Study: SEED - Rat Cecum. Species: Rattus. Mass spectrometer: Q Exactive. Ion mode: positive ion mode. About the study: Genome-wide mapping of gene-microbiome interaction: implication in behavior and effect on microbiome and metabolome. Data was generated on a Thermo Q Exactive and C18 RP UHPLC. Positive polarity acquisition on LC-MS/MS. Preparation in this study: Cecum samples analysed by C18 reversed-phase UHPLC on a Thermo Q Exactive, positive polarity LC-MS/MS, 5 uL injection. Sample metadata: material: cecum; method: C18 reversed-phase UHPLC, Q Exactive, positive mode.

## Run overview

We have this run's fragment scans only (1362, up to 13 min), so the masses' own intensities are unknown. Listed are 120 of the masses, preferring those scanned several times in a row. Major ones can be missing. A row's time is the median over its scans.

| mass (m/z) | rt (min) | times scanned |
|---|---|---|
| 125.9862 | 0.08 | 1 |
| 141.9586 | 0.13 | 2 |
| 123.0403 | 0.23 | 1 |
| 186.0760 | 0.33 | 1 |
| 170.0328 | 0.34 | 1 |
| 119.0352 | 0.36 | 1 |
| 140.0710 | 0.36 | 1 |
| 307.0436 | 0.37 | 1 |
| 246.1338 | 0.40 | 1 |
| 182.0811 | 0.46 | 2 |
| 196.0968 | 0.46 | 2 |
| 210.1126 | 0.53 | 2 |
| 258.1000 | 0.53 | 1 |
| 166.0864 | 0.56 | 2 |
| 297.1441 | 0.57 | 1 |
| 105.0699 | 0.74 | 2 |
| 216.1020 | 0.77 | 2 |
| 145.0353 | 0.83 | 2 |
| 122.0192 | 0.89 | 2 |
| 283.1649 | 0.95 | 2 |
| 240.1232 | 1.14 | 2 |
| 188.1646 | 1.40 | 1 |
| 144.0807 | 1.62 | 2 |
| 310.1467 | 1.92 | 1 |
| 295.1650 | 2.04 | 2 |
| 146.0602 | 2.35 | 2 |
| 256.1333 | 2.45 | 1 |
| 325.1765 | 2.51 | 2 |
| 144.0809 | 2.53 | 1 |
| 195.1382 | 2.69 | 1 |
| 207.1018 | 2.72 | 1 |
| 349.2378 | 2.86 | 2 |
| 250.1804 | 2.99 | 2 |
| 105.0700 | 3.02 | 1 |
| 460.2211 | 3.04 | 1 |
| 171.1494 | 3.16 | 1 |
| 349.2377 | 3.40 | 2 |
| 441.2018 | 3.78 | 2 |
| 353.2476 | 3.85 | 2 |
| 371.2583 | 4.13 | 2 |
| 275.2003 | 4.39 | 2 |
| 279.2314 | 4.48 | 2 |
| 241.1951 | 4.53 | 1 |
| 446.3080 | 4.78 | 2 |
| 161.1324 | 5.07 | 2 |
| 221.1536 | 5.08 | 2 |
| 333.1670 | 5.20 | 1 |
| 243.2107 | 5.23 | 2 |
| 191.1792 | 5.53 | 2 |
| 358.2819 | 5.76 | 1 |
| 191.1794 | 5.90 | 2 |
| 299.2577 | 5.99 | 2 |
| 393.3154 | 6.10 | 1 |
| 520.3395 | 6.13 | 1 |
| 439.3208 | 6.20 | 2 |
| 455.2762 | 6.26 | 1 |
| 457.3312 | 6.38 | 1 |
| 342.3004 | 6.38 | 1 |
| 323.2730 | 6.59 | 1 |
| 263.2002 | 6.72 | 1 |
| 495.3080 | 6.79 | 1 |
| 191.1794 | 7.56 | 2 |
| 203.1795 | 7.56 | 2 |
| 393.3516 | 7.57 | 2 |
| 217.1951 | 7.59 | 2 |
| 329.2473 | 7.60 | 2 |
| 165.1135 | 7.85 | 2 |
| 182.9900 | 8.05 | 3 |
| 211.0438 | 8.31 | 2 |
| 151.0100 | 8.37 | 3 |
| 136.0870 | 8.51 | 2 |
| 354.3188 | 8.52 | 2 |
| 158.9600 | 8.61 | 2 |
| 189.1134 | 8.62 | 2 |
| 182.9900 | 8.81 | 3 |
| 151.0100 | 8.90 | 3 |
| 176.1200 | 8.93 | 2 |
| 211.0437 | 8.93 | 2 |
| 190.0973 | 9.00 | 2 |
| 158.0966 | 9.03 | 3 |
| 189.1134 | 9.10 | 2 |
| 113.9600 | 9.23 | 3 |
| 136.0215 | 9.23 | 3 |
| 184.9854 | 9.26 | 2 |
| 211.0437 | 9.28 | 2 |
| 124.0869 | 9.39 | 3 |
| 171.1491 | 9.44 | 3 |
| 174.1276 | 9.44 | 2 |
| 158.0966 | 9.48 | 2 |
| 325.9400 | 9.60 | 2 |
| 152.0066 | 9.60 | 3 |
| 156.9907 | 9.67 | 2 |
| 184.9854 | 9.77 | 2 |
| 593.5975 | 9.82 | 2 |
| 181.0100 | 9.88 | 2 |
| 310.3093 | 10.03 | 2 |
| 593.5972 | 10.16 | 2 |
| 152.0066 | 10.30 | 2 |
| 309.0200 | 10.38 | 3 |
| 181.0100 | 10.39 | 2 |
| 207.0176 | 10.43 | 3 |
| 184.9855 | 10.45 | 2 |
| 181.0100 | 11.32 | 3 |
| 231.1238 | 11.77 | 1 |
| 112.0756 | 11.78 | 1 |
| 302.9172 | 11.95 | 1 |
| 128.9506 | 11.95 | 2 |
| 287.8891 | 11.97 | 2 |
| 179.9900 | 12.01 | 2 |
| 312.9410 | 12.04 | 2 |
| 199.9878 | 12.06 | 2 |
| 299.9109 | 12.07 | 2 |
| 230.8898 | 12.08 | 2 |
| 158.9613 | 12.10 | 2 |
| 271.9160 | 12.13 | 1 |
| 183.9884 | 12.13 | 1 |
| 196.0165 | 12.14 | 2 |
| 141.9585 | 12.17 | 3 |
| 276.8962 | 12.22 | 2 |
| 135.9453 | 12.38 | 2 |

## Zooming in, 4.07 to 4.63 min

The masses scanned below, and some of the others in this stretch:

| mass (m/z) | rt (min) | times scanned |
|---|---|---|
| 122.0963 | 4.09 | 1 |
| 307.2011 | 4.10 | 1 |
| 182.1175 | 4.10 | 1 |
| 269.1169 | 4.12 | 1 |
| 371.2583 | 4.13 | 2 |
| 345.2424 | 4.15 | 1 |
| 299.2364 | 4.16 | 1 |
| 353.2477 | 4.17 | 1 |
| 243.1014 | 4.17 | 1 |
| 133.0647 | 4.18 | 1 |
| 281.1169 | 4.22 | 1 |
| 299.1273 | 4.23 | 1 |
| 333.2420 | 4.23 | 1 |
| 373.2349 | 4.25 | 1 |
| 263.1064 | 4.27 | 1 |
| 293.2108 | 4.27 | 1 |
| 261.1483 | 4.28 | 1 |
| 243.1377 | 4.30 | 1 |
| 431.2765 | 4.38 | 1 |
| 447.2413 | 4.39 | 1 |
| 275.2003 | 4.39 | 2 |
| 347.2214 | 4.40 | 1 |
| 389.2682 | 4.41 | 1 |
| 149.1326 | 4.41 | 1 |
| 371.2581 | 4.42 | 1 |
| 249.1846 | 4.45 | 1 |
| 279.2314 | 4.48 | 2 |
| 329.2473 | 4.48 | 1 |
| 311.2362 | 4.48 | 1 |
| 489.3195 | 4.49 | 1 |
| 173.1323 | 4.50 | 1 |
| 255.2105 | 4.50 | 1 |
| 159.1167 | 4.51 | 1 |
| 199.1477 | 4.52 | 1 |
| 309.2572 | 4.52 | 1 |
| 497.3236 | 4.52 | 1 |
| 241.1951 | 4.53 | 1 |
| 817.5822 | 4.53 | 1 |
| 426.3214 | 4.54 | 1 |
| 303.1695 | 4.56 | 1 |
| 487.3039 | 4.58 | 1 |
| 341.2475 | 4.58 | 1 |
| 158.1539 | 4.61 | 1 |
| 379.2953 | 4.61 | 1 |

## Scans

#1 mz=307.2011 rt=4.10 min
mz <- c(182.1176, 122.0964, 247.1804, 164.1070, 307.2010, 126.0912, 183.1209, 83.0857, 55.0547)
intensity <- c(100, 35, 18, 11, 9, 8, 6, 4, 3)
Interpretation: Best ion formula, uncertain: C17H27N2O3+. Confidence 0.51.
Peak assignments: 83.0857: C6H11+ | 122.0964: C8H12N+ | 126.0912: C7H12NO+ | 164.1070: C10H14NO+ | 182.1176: C10H16NO2+ | 247.1804: C15H23N2O+ loss of C2H4O2 | 307.2010: C17H27N2O3+ (precursor)

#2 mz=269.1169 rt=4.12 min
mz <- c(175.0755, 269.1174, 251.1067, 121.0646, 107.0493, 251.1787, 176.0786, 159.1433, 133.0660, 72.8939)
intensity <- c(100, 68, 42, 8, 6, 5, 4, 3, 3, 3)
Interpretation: Composition C17H17O3+; not identified further. Confidence 1.00.
Peak assignments: 107.0493: C7H7O+ | 121.0646: C8H9O+ | 175.0755: C11H11O2+ loss of C6H6O | 251.1067: C17H15O2+ loss of H2O | 269.1174: C17H17O3+ (precursor)

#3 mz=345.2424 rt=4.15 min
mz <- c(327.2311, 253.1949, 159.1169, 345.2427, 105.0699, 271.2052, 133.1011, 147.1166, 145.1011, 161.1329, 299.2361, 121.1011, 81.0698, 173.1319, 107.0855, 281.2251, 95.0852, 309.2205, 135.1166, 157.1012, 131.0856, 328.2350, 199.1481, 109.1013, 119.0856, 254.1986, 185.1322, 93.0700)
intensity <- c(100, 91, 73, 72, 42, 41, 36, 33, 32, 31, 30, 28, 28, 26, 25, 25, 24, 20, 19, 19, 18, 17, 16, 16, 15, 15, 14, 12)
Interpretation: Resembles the [M+H-H2O]+ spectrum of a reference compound (CC1(C(=O)O)CCCC2(C)C1CCC13CC(CCC21)C1(CO)OC31, m/z 317.2111); the precursor differs by +C2H4. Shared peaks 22, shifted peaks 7. Ion formula C22H33O3+. Treat the relationship as a lead only.
Peak assignments: 81.0698: C6H9+ | 93.0700: C7H9+ | 95.0852: C7H11+ | 105.0699: C8H9+ | 107.0855: C8H11+ | 109.1013: C8H13+ | 119.0856: C9H11+ | 121.1011: C9H13+ | 131.0856: C10H11+ | 133.1011: C10H13+ | 135.1166: C10H15+ | 145.1011: C11H13+ | 147.1166: C11H15+ | 157.1012: C12H13+ | 159.1169: C12H15+ | 161.1329: C12H17+ | 173.1319: C13H17+ | 185.1322: C14H17+ | 199.1481: C15H19+ | 253.1949: C19H25+ loss of C3H8O3 | 271.2052: C19H27O+ loss of C3H6O2 | 299.2361: C21H31O+ loss of CH2O2 | 309.2205: C22H29O+ loss of 2 H2O | 327.2311: C22H31O2+ loss of H2O | 345.2427: C22H33O3+ (precursor)

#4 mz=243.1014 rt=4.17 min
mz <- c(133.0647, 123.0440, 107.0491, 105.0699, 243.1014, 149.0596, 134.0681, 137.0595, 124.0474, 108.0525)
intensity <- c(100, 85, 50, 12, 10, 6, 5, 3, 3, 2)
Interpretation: Putatively Equol (C15H14O3, [M+H]+): Oc1ccc(C2COc3cc(O)ccc3C2)cc1.
Peak assignments: 105.0699: C8H9+ | 107.0491: C7H7O+ hydroxybenzyl | 123.0440: C7H7O2+ | 133.0647: C9H9O+ | 137.0595: C8H9O2+ | 149.0596: C9H9O2+ (*C1COc2cc(O)ccc2C1) | 243.1014: C15H15O3+ (precursor)

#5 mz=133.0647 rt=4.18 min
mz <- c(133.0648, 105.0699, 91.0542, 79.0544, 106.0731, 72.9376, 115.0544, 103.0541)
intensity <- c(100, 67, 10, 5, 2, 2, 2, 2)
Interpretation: Composition C9H9O+; not identified further. Confidence 1.00.
Peak assignments: 79.0544: C6H7+ loss of C3H2O | 91.0542: C7H7+ loss of C2H2O | 105.0699: C8H9+ loss of CO | 133.0648: C9H9O+ (precursor)

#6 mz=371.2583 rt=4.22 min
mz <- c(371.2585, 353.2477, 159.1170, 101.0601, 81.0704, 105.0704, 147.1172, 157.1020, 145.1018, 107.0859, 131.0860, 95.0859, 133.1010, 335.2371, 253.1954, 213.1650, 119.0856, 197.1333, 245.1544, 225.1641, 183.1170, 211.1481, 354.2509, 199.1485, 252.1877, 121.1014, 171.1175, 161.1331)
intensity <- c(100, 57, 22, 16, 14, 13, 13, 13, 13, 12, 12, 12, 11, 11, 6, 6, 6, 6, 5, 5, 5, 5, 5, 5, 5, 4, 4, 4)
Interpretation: Composition C24H35O3+; not identified further. Confidence 1.00.
Peak assignments: 81.0704: C6H9+ | 95.0859: C7H11+ | 101.0601: C5H9O2+ | 105.0704: C8H9+ | 107.0859: C8H11+ | 119.0856: C9H11+ | 121.1014: C9H13+ | 131.0860: C10H11+ | 133.1010: C10H13+ | 145.1018: C11H13+ | 147.1172: C11H15+ | 157.1020: C12H13+ | 159.1170: C12H15+ | 161.1331: C12H17+ | 171.1175: C13H15+ | 183.1170: C14H15+ | 197.1333: C15H17+ | 199.1485: C15H19+ | 211.1481: C16H19+ | 225.1641: C17H21+ | 245.1544: C16H21O2+ | 253.1954: C19H25+ | 335.2371: C24H31O+ loss of 2 H2O | 353.2477: C24H33O2+ loss of H2O | 371.2585: C24H35O3+ (precursor)

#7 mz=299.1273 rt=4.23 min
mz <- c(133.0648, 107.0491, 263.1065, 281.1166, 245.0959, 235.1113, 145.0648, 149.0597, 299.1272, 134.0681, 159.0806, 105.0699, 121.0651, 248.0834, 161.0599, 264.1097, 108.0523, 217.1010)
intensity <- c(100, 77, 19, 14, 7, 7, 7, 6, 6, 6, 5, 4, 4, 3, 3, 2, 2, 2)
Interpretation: [M+H]+ of Enterolactone (C18H18O4); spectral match. O=C1OCC(Cc2cccc(O)c2)C1Cc1cccc(O)c1.
Peak assignments: 105.0699: C8H9+ | 107.0491: C7H7O+ (*Cc1cccc(O)c1) | 121.0651: C8H9O+ | 133.0648: C9H9O+ | 145.0648: C10H9O+ | 149.0597: C9H9O2+ | 159.0806: C11H11O+ | 161.0599: C10H9O2+ | 217.1010: C17H13+ | 235.1113: C17H15O+ loss of CH2O2 + H2O | 245.0959: C18H13O+ loss of 3 H2O | 263.1065: C18H15O2+ loss of 2 H2O | 281.1166: C18H17O3+ loss of H2O | 299.1272: C18H19O4+ (precursor)

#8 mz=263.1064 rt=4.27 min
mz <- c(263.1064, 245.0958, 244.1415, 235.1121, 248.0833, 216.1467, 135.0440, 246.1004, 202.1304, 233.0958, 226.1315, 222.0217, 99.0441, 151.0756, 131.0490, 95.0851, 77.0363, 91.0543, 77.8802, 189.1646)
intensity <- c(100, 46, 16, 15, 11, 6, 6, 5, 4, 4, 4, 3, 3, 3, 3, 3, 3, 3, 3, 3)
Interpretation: Comes out with scan 7, and the two masses fit one molecule, C18H18O4, as [M+H]+ there and [M+H-2H2O]+ here. That would make the ion C18H15O2+.
Peak assignments: 91.0543: C7H7+ | 99.0441: C5H7O2+ | 131.0490: C9H7O+ | 135.0440: C8H7O2+ | 233.0958: C17H13O+ loss of CH2O | 235.1121: C17H15O+ loss of CO | 245.0958: C18H13O+ loss of H2O | 248.0833: C17H12O2+• | 263.1064: C18H15O2+ (precursor)

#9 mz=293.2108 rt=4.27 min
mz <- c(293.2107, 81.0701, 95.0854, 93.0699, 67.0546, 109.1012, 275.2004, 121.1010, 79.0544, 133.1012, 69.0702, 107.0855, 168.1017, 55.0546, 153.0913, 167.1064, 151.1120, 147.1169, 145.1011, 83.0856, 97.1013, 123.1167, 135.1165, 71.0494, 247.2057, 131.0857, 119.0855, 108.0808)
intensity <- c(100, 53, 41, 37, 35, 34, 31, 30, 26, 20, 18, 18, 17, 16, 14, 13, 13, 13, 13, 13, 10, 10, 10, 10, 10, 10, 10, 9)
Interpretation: Composition C18H29O3+; not identified further. Confidence 1.00.
Peak assignments: 55.0546: C4H7+ | 67.0546: C5H7+ | 69.0702: C5H9+ | 71.0494: C4H7O+ | 79.0544: C6H7+ | 81.0701: C6H9+ | 83.0856: C6H11+ | 93.0699: C7H9+ | 95.0854: C7H11+ | 97.1013: C7H13+ | 107.0855: C8H11+ | 109.1012: C8H13+ | 119.0855: C9H11+ | 121.1010: C9H13+ | 123.1167: C9H15+ | 131.0857: C10H11+ | 133.1012: C10H13+ | 135.1165: C10H15+ | 145.1011: C11H13+ | 147.1169: C11H15+ | 151.1120: C10H15O+ | 153.0913: C9H13O2+ | 167.1064: C10H15O2+ | 247.2057: C17H27O+ loss of CH2O2 | 275.2004: C18H27O2+ loss of H2O | 293.2107: C18H29O3+ (precursor)

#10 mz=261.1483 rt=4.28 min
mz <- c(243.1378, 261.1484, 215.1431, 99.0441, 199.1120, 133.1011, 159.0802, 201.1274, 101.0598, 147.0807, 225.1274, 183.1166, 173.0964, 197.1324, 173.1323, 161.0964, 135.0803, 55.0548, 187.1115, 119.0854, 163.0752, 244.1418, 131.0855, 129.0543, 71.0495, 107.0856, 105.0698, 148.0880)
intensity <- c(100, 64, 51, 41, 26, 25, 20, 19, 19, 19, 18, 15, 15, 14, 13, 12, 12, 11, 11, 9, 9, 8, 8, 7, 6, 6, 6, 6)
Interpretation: Likely formula C16H20O3 ([M+H]+, ion C16H21O3+). Confidence 0.81.
Candidates, with the chance of each: 0.07 CC(O)C=CC1C=CC(=O)C1=CCCCCCC(=O)O as [M+H-H2O]+ | 0.05 CC=CCC1C=CC(=O)C1=CCC1CCCC(=O)O1 as [M+H]+ | 0.88 other
Peak assignments: 55.0548: C4H7+ | 71.0495: C4H7O+ | 99.0441: C5H7O2+ | 101.0598: C5H9O2+ | 105.0698: C8H9+ | 107.0856: C8H11+ | 119.0854: C9H11+ | 129.0543: C6H9O3+ | 131.0855: C10H11+ | 133.1011: C10H13+ | 135.0803: C9H11O+ | 147.0807: C10H11O+ | 159.0802: C11H11O+ | 161.0964: C11H13O+ | 163.0752: C10H11O2+ loss of C6H10O | 173.0964: C12H13O+ loss of C4H8O2 | 173.1323: C13H17+ loss of C3H4O3 | 183.1166: C14H15+ loss of C2H6O3 | 187.1115: C13H15O+ loss of C3H6O2 | 197.1324: C15H17+ loss of CH2O2 + H2O | 199.1120: C14H15O+ loss of C2H6O2 | 201.1274: C14H17O+ loss of C2H4O2 | 215.1431: C15H19O+ loss of CH2O2 | 225.1274: C16H17O+ loss of 2 H2O | 243.1378: C16H19O2+ loss of H2O | 261.1484: C16H21O3+ (precursor)

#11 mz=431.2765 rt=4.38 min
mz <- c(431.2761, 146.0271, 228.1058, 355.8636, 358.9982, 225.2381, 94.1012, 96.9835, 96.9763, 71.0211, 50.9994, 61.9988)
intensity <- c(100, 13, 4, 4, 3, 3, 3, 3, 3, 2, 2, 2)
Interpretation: Best ion formula, uncertain: C24H40NaO5+. This scan alone may not settle the call.

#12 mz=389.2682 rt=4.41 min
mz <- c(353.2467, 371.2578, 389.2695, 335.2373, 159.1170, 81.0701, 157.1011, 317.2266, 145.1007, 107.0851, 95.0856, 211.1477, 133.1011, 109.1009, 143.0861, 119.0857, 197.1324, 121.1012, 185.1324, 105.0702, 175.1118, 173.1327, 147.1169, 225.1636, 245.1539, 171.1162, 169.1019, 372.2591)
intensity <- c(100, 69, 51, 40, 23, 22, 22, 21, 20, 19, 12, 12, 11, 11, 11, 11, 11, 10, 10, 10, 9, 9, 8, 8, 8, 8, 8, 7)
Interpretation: Composition C24H37O4+; not identified further. Confidence 1.00.
Peak assignments: 81.0701: C6H9+ | 95.0856: C7H11+ | 105.0702: C8H9+ | 107.0851: C8H11+ | 109.1009: C8H13+ | 119.0857: C9H11+ | 121.1012: C9H13+ | 133.1011: C10H13+ | 143.0861: C11H11+ | 145.1007: C11H13+ | 147.1169: C11H15+ | 157.1011: C12H13+ | 159.1170: C12H15+ | 169.1019: C13H13+ | 171.1162: C13H15+ | 173.1327: C13H17+ | 175.1118: C12H15O+ | 185.1324: C14H17+ | 197.1324: C15H17+ | 211.1477: C16H19+ | 225.1636: C17H21+ | 245.1539: C16H21O2+ | 317.2266: C24H29+ | 335.2373: C24H31O+ loss of 3 H2O | 353.2467: C24H33O2+ loss of 2 H2O | 371.2578: C24H35O3+ loss of H2O | 389.2695: C24H37O4+ (precursor)

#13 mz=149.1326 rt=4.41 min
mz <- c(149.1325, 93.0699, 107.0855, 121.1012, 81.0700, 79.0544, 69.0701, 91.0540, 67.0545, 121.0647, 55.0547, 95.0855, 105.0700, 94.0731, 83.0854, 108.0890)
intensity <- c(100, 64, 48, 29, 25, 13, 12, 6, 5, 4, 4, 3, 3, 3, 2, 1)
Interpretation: Composition C11H17+; not identified further. Confidence 1.00.
Peak assignments: 55.0547: C4H7+ loss of C7H10 | 67.0545: C5H7+ loss of C6H10 | 69.0701: C5H9+ loss of C6H8 | 79.0544: C6H7+ loss of C5H10 | 81.0700: C6H9+ loss of C5H8 | 91.0540: C7H7+ loss of C4H10 | 93.0699: C7H9+ loss of C4H8 | 95.0855: C7H11+ loss of C4H6 | 105.0700: C8H9+ loss of C3H8 | 107.0855: C8H11+ loss of C3H6 | 121.1012: C9H13+ loss of C2H4 | 149.1325: C11H17+ (precursor)

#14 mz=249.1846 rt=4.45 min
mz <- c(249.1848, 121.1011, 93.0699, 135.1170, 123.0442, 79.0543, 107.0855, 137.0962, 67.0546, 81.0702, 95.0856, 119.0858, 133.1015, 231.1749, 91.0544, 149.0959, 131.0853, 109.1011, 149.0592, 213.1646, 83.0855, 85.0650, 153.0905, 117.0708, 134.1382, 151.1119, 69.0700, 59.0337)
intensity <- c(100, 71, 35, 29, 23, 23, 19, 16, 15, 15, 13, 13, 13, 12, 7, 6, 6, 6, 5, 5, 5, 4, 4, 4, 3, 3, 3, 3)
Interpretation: Composition C16H25O2+; not identified further. Confidence 1.00.
Peak assignments: 67.0546: C5H7+ | 69.0700: C5H9+ | 79.0543: C6H7+ | 81.0702: C6H9+ | 83.0855: C6H11+ | 85.0650: C5H9O+ | 91.0544: C7H7+ | 93.0699: C7H9+ | 95.0856: C7H11+ | 107.0855: C8H11+ | 109.1011: C8H13+ | 117.0708: C9H9+ | 119.0858: C9H11+ | 121.1011: C9H13+ | 123.0442: C7H7O2+ | 131.0853: C10H11+ | 133.1015: C10H13+ | 135.1170: C10H15+ | 137.0962: C9H13O+ | 149.0592: C9H9O2+ | 149.0959: C10H13O+ | 151.1119: C10H15O+ loss of C6H10O | 153.0905: C9H13O2+ loss of C7H12 | 213.1646: C16H21+ loss of 2 H2O | 231.1749: C16H23O+ loss of H2O | 249.1848: C16H25O2+ (precursor)

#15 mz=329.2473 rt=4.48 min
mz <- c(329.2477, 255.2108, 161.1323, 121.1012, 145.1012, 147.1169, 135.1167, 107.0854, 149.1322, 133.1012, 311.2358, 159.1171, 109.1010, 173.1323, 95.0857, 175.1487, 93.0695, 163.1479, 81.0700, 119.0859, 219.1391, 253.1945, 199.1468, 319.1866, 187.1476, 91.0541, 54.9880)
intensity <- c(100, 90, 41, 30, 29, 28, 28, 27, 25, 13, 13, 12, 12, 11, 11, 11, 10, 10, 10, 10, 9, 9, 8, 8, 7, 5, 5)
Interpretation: Composition C22H33O2+; not identified further. Confidence 1.00.
Peak assignments: 81.0700: C6H9+ | 91.0541: C7H7+ | 93.0695: C7H9+ | 95.0857: C7H11+ | 107.0854: C8H11+ | 109.1010: C8H13+ | 119.0859: C9H11+ | 121.1012: C9H13+ | 133.1012: C10H13+ | 135.1167: C10H15+ | 145.1012: C11H13+ | 147.1169: C11H15+ | 149.1322: C11H17+ | 159.1171: C12H15+ | 161.1323: C12H17+ | 163.1479: C12H19+ | 173.1323: C13H17+ | 175.1487: C13H19+ | 187.1476: C14H19+ | 253.1945: C19H25+ loss of C3H8O2 | 255.2108: C19H27+ loss of C3H6O2 | 311.2358: C22H31O+ loss of H2O | 329.2477: C22H33O2+ (precursor)

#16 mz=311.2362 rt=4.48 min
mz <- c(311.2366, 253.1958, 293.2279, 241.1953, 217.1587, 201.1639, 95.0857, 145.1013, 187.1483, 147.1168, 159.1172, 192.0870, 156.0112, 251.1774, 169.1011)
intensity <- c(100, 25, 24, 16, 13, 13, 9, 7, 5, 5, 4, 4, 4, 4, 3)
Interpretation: Composition C22H31O+; not identified further. Confidence 0.99.
Candidates for C22H32O2 [M+H-H2O]+, with the chance of each: 0.30 CC(C=O)C1CCC2C3=CC=C4CC(O)CCC4(C)C3CCC21C | 0.03 CC#CC1(O)CCC2C3CCC4CC(=O)CCC4(C)C3CCC21C | 0.67 other
Peak assignments: 95.0857: C7H11+ | 145.1013: C11H13+ | 147.1168: C11H15+ | 159.1172: C12H15+ | 169.1011: C13H13+ | 187.1483: C14H19+ | 201.1639: C15H21+ | 217.1587: C15H21O+ loss of C7H10 | 241.1953: C18H25+ loss of C4H6O | 253.1958: C19H25+ loss of C3H6O | 311.2366: C22H31O+ (precursor)

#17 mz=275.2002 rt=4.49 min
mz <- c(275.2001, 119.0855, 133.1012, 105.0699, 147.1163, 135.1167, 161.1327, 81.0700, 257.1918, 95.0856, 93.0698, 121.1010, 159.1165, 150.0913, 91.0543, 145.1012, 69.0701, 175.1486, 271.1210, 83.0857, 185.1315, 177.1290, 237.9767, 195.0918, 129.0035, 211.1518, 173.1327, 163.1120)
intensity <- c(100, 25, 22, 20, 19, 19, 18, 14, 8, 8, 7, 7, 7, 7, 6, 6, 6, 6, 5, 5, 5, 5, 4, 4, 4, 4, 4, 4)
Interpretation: Composition C18H27O2+; not identified further. Confidence 1.00.
Peak assignments: 69.0701: C5H9+ | 81.0700: C6H9+ | 83.0857: C6H11+ | 91.0543: C7H7+ | 93.0698: C7H9+ | 95.0856: C7H11+ | 105.0699: C8H9+ | 119.0855: C9H11+ | 121.1010: C9H13+ | 133.1012: C10H13+ | 135.1167: C10H15+ | 145.1012: C11H13+ | 147.1163: C11H15+ | 159.1165: C12H15+ | 161.1327: C12H17+ | 163.1120: C11H15O+ | 173.1327: C13H17+ | 175.1486: C13H19+ | 275.2001: C18H27O2+ (precursor)

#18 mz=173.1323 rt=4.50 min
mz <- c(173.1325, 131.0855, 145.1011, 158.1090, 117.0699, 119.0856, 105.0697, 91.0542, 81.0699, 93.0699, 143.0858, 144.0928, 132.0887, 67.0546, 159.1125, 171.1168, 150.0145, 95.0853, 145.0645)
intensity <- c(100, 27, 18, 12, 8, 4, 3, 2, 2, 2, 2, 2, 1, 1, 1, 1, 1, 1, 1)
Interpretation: Composition C13H17+; not identified further. Confidence 1.00.
Peak assignments: 81.0699: C6H9+ loss of C7H8 | 91.0542: C7H7+ loss of C6H10 | 93.0699: C7H9+ loss of C6H8 | 105.0697: C8H9+ loss of C5H8 | 117.0699: C9H9+ loss of C4H8 | 119.0856: C9H11+ loss of C4H6 | 131.0855: C10H11+ loss of C3H6 | 143.0858: C11H11+ loss of C2H6 | 145.1011: C11H13+ loss of C2H4 | 158.1090: C12H14+• | 173.1325: C13H17+ (precursor)

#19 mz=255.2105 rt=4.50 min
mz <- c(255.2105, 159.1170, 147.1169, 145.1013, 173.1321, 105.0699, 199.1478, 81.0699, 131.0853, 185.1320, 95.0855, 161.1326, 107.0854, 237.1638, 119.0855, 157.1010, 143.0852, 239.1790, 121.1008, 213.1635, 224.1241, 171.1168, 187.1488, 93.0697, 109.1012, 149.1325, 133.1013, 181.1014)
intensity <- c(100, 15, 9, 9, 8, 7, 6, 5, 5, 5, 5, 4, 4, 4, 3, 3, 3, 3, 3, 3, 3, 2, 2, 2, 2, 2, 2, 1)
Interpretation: Composition C19H27+; not identified further. Confidence 1.00.
Candidates for C19H30O2 [M+H-2H2O]+, with the chance of each: 0.10 CC12C=CCC1C1C(O)CC3CC(O)CCC3(C)C1CC2 | 0.90 other
Peak assignments: 81.0699: C6H9+ | 93.0697: C7H9+ | 95.0855: C7H11+ | 105.0699: C8H9+ | 107.0854: C8H11+ | 109.1012: C8H13+ | 119.0855: C9H11+ | 121.1008: C9H13+ | 131.0853: C10H11+ | 133.1013: C10H13+ | 143.0852: C11H11+ | 145.1013: C11H13+ | 147.1169: C11H15+ | 149.1325: C11H17+ | 157.1010: C12H13+ loss of C7H14 | 159.1170: C12H15+ loss of C7H12 | 161.1326: C12H17+ loss of C7H10 | 171.1168: C13H15+ loss of C6H12 | 173.1321: C13H17+ loss of C6H10 | 185.1320: C14H17+ loss of C5H10 | 187.1488: C14H19+ loss of C5H8 | 199.1478: C15H19+ loss of C4H8 | 213.1635: C16H21+ loss of C3H6 | 239.1790: C18H23+ loss of CH4 | 255.2105: C19H27+ (precursor)

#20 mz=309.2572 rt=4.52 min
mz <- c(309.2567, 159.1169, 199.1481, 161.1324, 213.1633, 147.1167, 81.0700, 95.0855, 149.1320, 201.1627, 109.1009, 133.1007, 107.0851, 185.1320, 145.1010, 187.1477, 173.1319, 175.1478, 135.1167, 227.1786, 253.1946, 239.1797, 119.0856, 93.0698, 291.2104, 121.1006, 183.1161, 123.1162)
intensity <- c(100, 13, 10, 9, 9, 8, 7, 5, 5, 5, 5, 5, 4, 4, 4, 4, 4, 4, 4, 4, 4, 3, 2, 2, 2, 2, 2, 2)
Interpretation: Composition C23H33+; not identified further. Another ion of the same compound would help confirm this. Confidence 0.97.
Peak assignments: 81.0700: C6H9+ | 93.0698: C7H9+ | 95.0855: C7H11+ | 107.0851: C8H11+ | 109.1009: C8H13+ | 119.0856: C9H11+ | 121.1006: C9H13+ | 123.1162: C9H15+ | 133.1007: C10H13+ | 135.1167: C10H15+ | 145.1010: C11H13+ | 147.1167: C11H15+ | 149.1320: C11H17+ | 159.1169: C12H15+ | 161.1324: C12H17+ | 173.1319: C13H17+ | 175.1478: C13H19+ | 183.1161: C14H15+ | 185.1320: C14H17+ | 187.1477: C14H19+ | 199.1481: C15H19+ | 213.1633: C16H21+ loss of C7H12 | 227.1786: C17H23+ loss of C6H10 | 239.1797: C18H23+ loss of C5H10 | 253.1946: C19H25+ loss of C4H8 | 309.2567: C23H33+ (precursor)

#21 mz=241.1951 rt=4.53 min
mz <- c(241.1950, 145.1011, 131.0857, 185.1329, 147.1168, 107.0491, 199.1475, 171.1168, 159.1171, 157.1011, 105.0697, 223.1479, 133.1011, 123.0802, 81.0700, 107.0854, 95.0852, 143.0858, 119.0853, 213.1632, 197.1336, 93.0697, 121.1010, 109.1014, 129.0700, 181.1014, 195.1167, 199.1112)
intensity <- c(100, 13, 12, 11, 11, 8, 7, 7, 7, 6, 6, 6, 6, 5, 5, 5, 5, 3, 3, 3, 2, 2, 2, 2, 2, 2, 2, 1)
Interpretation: Likely formula C18H28O2 ([M+H-2H2O]+, ion C18H25+). Confidence 0.80.
Candidates, with the chance of each: 0.26 19 norandrosterone, CC12CCC3C4CCC(O)CC4CCC3C1CCC2=O as [M+H-2H2O]+ | 0.08 CC1=C2CCC3C4=C(CCC3C2CC1)CC(O)CC4 as [M+H-H2O]+ | 0.03 CC12CCC3C4=C(CCCC4)CCC3C1CCC2=O as [M+H-H2O]+ | 0.63 other
Peak assignments: 81.0700: C6H9+ | 93.0697: C7H9+ | 95.0852: C7H11+ | 105.0697: C8H9+ | 107.0854: C8H11+ | 109.1014: C8H13+ | 119.0853: C9H11+ | 121.1010: C9H13+ | 129.0700: C10H9+ | 131.0857: C10H11+ | 133.1011: C10H13+ | 143.0858: C11H11+ loss of C7H14 | 145.1011: C11H13+ loss of C7H12 | 147.1168: C11H15+ loss of C7H10 | 157.1011: C12H13+ loss of C6H12 | 159.1171: C12H15+ loss of C6H10 | 171.1168: C13H15+ loss of C5H10 | 185.1329: C14H17+ loss of C4H8 | 199.1475: C15H19+ loss of C3H6 | 213.1632: C16H21+ loss of C2H4 | 241.1950: C18H25+ (precursor)

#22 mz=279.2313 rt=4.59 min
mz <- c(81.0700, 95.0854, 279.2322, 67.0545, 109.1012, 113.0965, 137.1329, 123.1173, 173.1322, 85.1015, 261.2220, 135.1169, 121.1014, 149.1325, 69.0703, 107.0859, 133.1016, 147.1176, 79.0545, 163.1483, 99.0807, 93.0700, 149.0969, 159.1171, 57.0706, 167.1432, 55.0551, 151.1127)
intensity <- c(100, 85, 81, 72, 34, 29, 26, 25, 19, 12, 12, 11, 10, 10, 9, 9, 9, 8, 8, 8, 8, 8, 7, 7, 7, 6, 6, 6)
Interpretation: Composition C18H31O2+; not identified further. Confidence 1.00.
Peak assignments: 55.0551: C4H7+ | 57.0706: C4H9+ | 67.0545: C5H7+ | 69.0703: C5H9+ | 79.0545: C6H7+ | 81.0700: C6H9+ | 85.1015: C6H13+ | 93.0700: C7H9+ | 95.0854: C7H11+ | 99.0807: C6H11O+ | 107.0859: C8H11+ | 109.1012: C8H13+ | 113.0965: C7H13O+ | 121.1014: C9H13+ | 123.1173: C9H15+ | 133.1016: C10H13+ | 135.1169: C10H15+ | 137.1329: C10H17+ | 147.1176: C11H15+ | 149.0969: C10H13O+ | 149.1325: C11H17+ | 151.1127: C10H15O+ | 163.1483: C12H19+ | 167.1432: C11H19O+ | 261.2220: C18H29O+ loss of H2O | 279.2322: C18H31O2+ (precursor)

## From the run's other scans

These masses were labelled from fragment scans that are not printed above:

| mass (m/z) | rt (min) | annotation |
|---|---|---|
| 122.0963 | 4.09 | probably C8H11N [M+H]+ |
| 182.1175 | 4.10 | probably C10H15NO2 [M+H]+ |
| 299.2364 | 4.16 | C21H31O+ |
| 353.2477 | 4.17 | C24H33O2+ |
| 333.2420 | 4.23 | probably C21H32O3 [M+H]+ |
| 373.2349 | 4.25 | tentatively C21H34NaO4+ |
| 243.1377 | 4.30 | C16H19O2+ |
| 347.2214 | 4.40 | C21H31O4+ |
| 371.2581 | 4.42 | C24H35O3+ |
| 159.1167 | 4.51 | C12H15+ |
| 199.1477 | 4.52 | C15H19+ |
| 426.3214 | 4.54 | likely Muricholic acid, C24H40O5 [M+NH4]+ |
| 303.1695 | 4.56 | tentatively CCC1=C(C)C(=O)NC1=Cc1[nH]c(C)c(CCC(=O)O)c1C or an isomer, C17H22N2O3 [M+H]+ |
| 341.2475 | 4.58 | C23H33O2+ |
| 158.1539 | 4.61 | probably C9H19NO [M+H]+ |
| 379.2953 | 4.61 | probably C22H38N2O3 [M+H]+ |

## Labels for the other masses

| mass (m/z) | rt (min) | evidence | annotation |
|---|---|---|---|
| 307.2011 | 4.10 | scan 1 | tentatively C17H27N2O3+ |
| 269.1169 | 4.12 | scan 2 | C17H17O3+ |
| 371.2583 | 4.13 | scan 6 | C24H35O3+ |
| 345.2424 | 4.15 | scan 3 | C22H33O3+ |
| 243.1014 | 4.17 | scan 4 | putatively Equol, C15H14O3 [M+H]+ |
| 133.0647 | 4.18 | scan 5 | C9H9O+ |
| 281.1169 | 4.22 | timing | probably [M+H-H2O]+ of the molecule that gives 299.1273 (putatively Enterolactone) |
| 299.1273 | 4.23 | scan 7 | putatively Enterolactone, C18H18O4 [M+H]+ |
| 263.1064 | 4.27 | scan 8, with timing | probably [M+H-2H2O]+ of the molecule that gives 299.1273 (putatively Enterolactone) |
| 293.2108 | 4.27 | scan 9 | C18H29O3+ |
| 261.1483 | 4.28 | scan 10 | probably C16H20O3 [M+H]+ |
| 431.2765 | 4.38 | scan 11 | tentatively C24H40NaO5+ |
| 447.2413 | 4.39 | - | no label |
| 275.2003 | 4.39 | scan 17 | C18H27O2+ |
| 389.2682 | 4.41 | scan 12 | C24H37O4+ |
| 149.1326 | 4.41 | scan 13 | C11H17+ |
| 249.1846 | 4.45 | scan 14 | C16H25O2+ |
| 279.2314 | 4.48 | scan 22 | C18H31O2+ |
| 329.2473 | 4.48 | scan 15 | C22H33O2+ |
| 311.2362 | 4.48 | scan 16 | C22H31O+ |
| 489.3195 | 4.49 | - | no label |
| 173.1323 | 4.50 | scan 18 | C13H17+ |
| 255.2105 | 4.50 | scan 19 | C19H27+ |
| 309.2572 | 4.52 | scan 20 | probably C23H33+ |
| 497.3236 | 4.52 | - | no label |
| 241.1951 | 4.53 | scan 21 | probably C18H28O2 [M+H-2H2O]+ |
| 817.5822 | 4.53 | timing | probably [2M+H]+ of the molecule that gives 426.3214 (likely Muricholic acid) |
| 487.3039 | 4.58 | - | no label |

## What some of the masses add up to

- At 4.23 min, 3 masses probably come from one molecule, putatively Enterolactone (C18H18O4): 299.1273 [M+H]+, 281.1169 [M+H-H2O]+ and 263.1064 [M+H-2H2O]+.
- At 4.54 min, 2 masses probably come from one molecule, likely Muricholic acid (C24H40O5): 426.3214 [M+NH4]+ and 817.5822 [2M+H]+.